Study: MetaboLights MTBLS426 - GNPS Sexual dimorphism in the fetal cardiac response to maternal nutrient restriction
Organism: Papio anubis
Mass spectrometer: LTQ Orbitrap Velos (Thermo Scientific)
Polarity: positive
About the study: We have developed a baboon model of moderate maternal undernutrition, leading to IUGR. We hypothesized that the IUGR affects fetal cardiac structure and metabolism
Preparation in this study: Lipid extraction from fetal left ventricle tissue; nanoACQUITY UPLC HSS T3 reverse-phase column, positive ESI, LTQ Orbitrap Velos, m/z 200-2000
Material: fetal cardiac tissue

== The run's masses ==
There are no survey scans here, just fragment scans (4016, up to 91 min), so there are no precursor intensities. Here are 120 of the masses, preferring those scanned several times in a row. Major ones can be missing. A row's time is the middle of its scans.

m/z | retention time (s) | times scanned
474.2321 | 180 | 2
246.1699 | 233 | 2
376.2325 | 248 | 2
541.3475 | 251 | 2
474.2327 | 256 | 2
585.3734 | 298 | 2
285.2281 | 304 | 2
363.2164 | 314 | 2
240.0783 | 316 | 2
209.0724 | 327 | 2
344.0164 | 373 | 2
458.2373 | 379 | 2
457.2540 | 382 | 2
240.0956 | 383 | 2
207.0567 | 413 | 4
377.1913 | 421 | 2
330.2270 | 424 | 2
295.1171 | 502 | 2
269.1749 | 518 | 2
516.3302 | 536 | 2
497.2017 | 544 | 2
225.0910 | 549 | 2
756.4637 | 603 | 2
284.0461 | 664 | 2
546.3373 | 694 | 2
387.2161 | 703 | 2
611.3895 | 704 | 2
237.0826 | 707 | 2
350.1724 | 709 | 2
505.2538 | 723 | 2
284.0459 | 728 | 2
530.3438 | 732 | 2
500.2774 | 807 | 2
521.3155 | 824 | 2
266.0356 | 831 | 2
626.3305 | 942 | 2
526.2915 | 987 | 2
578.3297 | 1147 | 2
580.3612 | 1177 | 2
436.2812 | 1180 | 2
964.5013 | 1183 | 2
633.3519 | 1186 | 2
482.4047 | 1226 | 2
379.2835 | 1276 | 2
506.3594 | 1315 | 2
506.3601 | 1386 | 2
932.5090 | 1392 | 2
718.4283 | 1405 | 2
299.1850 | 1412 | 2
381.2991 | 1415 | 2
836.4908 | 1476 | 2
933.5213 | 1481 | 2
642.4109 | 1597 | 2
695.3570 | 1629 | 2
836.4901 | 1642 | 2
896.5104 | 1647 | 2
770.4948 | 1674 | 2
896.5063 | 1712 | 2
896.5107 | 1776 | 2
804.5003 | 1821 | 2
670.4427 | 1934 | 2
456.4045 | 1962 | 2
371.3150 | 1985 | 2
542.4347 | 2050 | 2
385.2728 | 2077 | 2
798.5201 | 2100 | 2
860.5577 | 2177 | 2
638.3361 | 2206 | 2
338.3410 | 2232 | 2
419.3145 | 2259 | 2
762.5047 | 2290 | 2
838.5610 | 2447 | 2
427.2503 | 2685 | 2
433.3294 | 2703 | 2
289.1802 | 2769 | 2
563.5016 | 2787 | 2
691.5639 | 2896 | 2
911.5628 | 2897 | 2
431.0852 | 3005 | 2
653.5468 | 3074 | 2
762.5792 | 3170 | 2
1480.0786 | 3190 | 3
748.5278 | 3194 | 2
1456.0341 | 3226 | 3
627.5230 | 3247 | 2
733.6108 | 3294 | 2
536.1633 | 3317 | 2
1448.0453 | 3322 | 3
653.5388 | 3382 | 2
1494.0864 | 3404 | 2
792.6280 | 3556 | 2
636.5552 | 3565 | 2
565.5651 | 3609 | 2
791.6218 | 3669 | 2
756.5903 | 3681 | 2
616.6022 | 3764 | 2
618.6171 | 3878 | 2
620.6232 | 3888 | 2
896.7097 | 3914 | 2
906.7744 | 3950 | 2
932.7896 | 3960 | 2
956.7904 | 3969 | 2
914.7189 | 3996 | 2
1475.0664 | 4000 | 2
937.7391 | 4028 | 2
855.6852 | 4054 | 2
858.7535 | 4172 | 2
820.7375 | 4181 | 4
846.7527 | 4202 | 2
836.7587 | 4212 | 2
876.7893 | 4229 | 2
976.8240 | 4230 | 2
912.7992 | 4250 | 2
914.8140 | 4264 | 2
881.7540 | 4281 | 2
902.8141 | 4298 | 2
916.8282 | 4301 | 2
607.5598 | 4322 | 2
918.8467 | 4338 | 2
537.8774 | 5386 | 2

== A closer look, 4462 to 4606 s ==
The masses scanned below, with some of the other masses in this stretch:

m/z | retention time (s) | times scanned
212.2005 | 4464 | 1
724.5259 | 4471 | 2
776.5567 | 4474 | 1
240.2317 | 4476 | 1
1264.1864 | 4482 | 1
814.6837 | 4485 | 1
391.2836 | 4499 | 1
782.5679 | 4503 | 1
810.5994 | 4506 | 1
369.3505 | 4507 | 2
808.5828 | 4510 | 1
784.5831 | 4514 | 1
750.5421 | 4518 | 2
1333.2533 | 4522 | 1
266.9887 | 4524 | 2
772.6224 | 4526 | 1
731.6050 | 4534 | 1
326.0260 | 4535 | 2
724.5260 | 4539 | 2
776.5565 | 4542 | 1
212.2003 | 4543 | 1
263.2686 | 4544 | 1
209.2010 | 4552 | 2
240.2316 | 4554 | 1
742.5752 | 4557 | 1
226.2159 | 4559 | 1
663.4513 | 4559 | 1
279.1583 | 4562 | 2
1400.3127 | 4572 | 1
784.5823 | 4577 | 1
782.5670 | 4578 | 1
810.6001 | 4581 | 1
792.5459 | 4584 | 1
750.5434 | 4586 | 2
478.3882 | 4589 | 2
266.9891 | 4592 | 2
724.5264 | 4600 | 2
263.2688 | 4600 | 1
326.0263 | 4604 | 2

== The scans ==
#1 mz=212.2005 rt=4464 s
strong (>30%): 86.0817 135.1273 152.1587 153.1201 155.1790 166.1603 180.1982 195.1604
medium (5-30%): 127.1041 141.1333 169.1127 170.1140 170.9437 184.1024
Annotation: Losses from the precursor: C2H6O to 166.1603. Small ions: 155.1790 C11H23+. No formula scored well. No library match.

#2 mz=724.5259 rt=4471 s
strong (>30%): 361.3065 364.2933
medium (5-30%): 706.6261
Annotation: The ion is C41H75NO7P+. A better scan would help confirm this. Much of the strong signal is not assigned to this ion.

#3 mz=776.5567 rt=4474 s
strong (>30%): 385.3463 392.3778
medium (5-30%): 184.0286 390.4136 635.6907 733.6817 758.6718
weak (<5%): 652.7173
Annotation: Ion formula probably C45H79NO7P+. Much of the strong signal is not assigned to this ion.

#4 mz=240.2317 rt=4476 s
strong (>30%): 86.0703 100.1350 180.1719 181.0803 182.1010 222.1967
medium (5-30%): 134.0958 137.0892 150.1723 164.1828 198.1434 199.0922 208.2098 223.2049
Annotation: Ion formula probably C15H30NO+. Much of the strong signal is not assigned to this ion.

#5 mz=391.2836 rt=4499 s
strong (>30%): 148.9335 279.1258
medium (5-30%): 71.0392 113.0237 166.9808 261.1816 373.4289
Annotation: Ion formula probably C24H39O4+. A better scan would help confirm this. Much of the strong signal is not assigned to this ion.

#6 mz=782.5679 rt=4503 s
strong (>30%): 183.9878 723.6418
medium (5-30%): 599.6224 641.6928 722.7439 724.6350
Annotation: Ion formula probably C44H81NO8P+. Much of the strong signal is not assigned to this ion.

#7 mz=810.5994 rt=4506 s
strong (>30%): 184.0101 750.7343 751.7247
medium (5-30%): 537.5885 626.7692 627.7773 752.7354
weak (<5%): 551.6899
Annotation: Ion formula probably C46H85NO8P+. Much of the strong signal is not assigned to this ion.

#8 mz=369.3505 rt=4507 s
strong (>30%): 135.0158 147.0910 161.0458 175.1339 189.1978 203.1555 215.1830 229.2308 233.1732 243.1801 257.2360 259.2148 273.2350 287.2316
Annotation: The ion is C27H45+. A better scan would help confirm this. Much of the strong signal is not assigned to this ion.

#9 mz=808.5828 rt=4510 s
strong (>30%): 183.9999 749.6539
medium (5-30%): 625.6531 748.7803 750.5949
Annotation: Ion formula probably C46H83NO8P+. Much of the strong signal is not assigned to this ion.

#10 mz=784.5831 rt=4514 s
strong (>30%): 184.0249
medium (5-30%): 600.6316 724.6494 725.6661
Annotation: Tentatively the lipid PC 36:3 (C44H82NO8P, [M+H]+). A better scan would help confirm this.
Peak formulas, by exact mass: m/z 184.0249 C7H6NO5+

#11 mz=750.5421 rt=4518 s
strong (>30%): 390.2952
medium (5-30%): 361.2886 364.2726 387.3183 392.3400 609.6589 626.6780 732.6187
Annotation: Ion formula probably C43H77NO7P+.

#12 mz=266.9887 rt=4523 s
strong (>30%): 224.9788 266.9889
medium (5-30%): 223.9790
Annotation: Likely inorganic or metal-containing ion.

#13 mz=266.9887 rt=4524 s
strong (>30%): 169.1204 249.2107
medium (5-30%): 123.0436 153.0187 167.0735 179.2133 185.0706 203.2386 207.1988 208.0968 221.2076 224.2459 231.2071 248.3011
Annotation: Likely inorganic or metal-containing ion. A better scan would help confirm this.

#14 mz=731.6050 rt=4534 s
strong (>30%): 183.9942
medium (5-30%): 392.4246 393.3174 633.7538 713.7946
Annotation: Ion formula probably C41H84N2O6P+.

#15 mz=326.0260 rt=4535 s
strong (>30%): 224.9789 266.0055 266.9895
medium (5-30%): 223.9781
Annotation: Losses from the precursor: C2H4O2 to 266.0055. Tentative formulas, best first: C12H12N3O4S2+, score 0.67. If right, neutral C12H11N3O4S2, [M+H]+. If C12H12N3O4S2+: peaks explained: 266.9895 C10H7N2O3S2+, 266.0055 C10H8N3O2S2+, 224.9789 C8H5N2O2S2+, 223.9781 C4H6N3O4S2+. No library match.

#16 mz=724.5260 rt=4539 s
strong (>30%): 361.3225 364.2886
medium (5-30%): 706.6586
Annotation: Ion formula probably C41H75NO7P+. A better scan would help confirm this.

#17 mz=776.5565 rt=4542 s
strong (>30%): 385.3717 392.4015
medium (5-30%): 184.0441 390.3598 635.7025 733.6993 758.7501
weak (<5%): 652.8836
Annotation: The ion is C45H79NO7P+. Likely class: Glycerophospholipids. A better scan would help confirm this.
Peak formulas, by exact mass: m/z 390.3598 C22H48NO4+; m/z 385.3717 C27H47N+•

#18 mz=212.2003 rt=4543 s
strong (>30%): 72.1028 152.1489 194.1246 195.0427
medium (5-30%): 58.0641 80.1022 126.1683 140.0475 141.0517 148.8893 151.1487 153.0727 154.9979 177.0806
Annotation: Ion formula probably C13H26NO+. Much of the strong signal is not assigned to this ion.

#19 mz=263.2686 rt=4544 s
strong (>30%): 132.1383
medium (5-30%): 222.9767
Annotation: Ion formula probably C14H35N2O2+.
Peak formulas, by exact mass: m/z 132.1383 C7H18NO+

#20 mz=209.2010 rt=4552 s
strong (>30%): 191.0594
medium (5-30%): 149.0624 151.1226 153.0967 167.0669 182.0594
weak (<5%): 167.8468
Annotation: The ion is C13H25N2+. A better scan would help confirm this. Much of the strong signal is not assigned to this ion.

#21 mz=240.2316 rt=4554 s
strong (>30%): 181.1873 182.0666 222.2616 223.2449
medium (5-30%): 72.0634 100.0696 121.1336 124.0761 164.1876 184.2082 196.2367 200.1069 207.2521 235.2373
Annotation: Ion formula probably C15H30NO+. Much of the strong signal is not assigned to this ion.

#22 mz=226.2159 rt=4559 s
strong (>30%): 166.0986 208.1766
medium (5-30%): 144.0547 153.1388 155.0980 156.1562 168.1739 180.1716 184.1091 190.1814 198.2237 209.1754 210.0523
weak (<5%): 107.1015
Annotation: Small ions: 168.1739 C11H22N+, 153.1388 C9H17N2+. No formula scored well. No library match.

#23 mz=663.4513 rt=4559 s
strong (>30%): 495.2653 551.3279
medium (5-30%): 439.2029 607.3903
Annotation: Likely Tris(2,4-di-tert-butylphenyl)phosphate, CC(C)(C)c1ccc(OP(=O)(Oc2ccc(C(C)(C)C)cc2C(C)(C)C)Oc2ccc(C(C)(C)C)cc2C(C)(C)C)c(C(C)(C)C)c1 (C42H63O4P, [M+H]+). Likely class: Organic phosphoric acids and derivatives.
Peak formulas, by exact mass: m/z 607.3903 C38H56O4P+ (C4H8 lost); m/z 551.3279 C34H48O4P+; m/z 495.2653 C30H40O4P+; m/z 439.2029 C26H32O4P+
Ranked candidates for C42H63O4P [M+H]+: Tris(2,4-di-tert-butylphenyl)phosphate, CC(C)(C)c1ccc(OP(=O)(Oc2ccc(C(C)(C)C)cc2C(C)(C)C)Oc2ccc(C(C)(C)C)cc2C(C)(C)C)c(C(C)(C)C)c1: 0.80; tris(3,5-ditert-butylphenyl) phosphate, CC(C)(C)c1cc(OP(=O)(Oc2cc(C(C)(C)C)cc(C(C)(C)C)c2)Oc2cc(C(C)(C)C)cc(C(C)(C)C)c2)cc(C(C)(C)C)c1: 0.04; none of these: 0.16

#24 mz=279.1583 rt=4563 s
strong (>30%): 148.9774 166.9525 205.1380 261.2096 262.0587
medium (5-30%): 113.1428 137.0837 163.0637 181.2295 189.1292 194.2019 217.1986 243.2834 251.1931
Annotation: The ion is C16H23O4+. A better scan would help confirm this. Much of the strong signal is not assigned to this ion.

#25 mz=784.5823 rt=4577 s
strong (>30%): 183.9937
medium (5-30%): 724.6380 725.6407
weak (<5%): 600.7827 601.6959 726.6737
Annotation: Tentatively the lipid PC 36:3 (C44H82NO8P, [M+H]+). A better scan would help confirm this.

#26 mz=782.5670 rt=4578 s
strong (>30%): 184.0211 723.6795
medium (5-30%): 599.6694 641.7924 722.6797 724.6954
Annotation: Ion formula probably C44H81NO8P+. Much of the strong signal is not assigned to this ion.

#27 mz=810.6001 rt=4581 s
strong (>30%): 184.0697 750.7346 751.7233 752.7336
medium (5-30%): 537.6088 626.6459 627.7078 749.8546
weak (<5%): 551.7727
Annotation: Ion formula probably C46H85NO8P+. Much of the strong signal is not assigned to this ion.

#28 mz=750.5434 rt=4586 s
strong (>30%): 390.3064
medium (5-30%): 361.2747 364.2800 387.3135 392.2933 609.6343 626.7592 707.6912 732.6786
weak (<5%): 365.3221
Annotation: Probably PE O-38:5;O, C43H78NO8P, as [M+H-H2O]+.
Peak formulas, by exact mass: m/z 387.3135 C25H41NO2+•; m/z 365.3221 C27H41+; m/z 361.2747 C23H37O3+

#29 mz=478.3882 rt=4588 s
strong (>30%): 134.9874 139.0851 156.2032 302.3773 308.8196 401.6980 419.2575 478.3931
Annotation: Ion formula probably C29H52NO4+. A better scan would help confirm this.

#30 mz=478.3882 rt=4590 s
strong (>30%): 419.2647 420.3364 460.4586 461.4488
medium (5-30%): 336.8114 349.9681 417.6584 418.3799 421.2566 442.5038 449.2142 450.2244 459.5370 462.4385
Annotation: Ion formula probably C29H52NO4+. A better scan would help confirm this. Much of the strong signal is not assigned to this ion.

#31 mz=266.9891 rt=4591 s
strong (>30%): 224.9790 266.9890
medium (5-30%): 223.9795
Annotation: Likely inorganic or metal-containing ion.

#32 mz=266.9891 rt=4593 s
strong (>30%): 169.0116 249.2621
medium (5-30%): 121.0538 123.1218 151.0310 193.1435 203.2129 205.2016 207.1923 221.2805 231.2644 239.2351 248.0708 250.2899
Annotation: Likely inorganic or metal-containing ion. A better scan would help confirm this.

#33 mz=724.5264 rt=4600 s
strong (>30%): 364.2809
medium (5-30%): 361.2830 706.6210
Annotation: The ion is C41H75NO7P+. A better scan would help confirm this.

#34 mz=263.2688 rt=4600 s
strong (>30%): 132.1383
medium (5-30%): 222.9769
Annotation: Ion formula probably C14H35N2O2+.
Peak formulas, by exact mass: m/z 132.1383 C7H18NO+

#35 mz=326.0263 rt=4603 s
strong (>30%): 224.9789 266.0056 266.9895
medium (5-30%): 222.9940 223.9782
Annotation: Losses from the precursor: C2H4O2 to 266.0056. Tentative formulas, best first: C12H12N3O4S2+, score 0.24. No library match.

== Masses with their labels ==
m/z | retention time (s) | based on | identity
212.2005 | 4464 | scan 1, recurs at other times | unassigned (perhaps background, or a peak's tail)
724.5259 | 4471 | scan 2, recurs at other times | probably C41H75NO7P+ (the spectrum may be mixed) (perhaps background, or a peak's tail)
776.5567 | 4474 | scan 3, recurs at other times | tentatively C45H79NO7P+ (the spectrum may be mixed) (perhaps background, or a peak's tail)
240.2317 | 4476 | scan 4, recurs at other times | tentatively C15H30NO+ (the spectrum may be mixed) (perhaps background, or a peak's tail)
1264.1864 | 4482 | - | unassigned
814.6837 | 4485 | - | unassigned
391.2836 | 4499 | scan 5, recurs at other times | tentatively C24H39O4+ (the spectrum may be mixed) (perhaps background, or a peak's tail)
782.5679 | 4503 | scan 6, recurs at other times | tentatively C44H81NO8P+ (the spectrum may be mixed) (perhaps background, or a peak's tail)
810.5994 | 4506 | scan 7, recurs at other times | tentatively C46H85NO8P+ (the spectrum may be mixed) (perhaps background, or a peak's tail)
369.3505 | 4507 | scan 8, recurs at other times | probably C27H45+ (the spectrum may be mixed) (perhaps background, or a peak's tail)
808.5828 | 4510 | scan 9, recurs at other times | tentatively C46H83NO8P+ (the spectrum may be mixed) (perhaps background, or a peak's tail)
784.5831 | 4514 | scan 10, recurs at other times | tentatively PC 36:3, C44H82NO8P [M+H]+ (perhaps background, or a peak's tail)
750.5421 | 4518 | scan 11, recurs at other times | tentatively C43H77NO7P+ (perhaps background, or a peak's tail)
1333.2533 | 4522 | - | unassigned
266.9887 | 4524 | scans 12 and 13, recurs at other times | probably an inorganic or metal-containing ion (perhaps background, or a peak's tail)
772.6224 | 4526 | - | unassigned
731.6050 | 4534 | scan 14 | tentatively C41H84N2O6P+
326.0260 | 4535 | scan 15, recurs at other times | unassigned (perhaps background, or a peak's tail)
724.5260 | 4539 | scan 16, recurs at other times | tentatively C41H75NO7P+ (perhaps background, or a peak's tail)
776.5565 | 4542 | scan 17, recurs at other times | probably C45H79NO7P+ (perhaps background, or a peak's tail)
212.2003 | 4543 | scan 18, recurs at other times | tentatively C13H26NO+ (the spectrum may be mixed) (perhaps background, or a peak's tail)
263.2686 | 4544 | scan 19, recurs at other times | tentatively C14H35N2O2+ (perhaps background, or a peak's tail)
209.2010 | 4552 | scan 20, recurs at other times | probably C13H25N2+ (the spectrum may be mixed) (perhaps background, or a peak's tail)
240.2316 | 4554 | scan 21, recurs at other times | tentatively C15H30NO+ (the spectrum may be mixed) (perhaps background, or a peak's tail)
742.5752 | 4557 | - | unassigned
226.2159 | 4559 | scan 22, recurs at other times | unassigned (perhaps background, or a peak's tail)
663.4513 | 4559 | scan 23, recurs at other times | likely Tris(2,4-di-tert-butylphenyl)phosphate, C42H63O4P [M+H]+, usually a lab contaminant (perhaps background, or a peak's tail)
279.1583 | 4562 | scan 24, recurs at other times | probably C16H23O4+ (the spectrum may be mixed) (perhaps background, or a peak's tail)
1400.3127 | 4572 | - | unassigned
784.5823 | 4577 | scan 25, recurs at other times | tentatively PC 36:3, C44H82NO8P [M+H]+ (perhaps background, or a peak's tail)
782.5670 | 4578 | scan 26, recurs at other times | tentatively C44H81NO8P+ (the spectrum may be mixed) (perhaps background, or a peak's tail)
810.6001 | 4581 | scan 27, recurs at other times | tentatively C46H85NO8P+ (the spectrum may be mixed) (perhaps background, or a peak's tail)
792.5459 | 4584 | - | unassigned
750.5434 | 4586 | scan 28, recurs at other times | likely PE O-38:5;O, C43H78NO8P [M+H-H2O]+ (perhaps background, or a peak's tail)
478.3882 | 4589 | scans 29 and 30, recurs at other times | tentatively C29H52NO4+ (perhaps background, or a peak's tail)
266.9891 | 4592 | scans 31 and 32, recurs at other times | probably an inorganic or metal-containing ion (perhaps background, or a peak's tail)
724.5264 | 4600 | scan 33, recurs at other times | probably C41H75NO7P+ (perhaps background, or a peak's tail)
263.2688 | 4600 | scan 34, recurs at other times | tentatively C14H35N2O2+ (perhaps background, or a peak's tail)
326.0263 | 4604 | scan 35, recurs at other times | unassigned (perhaps background, or a peak's tail)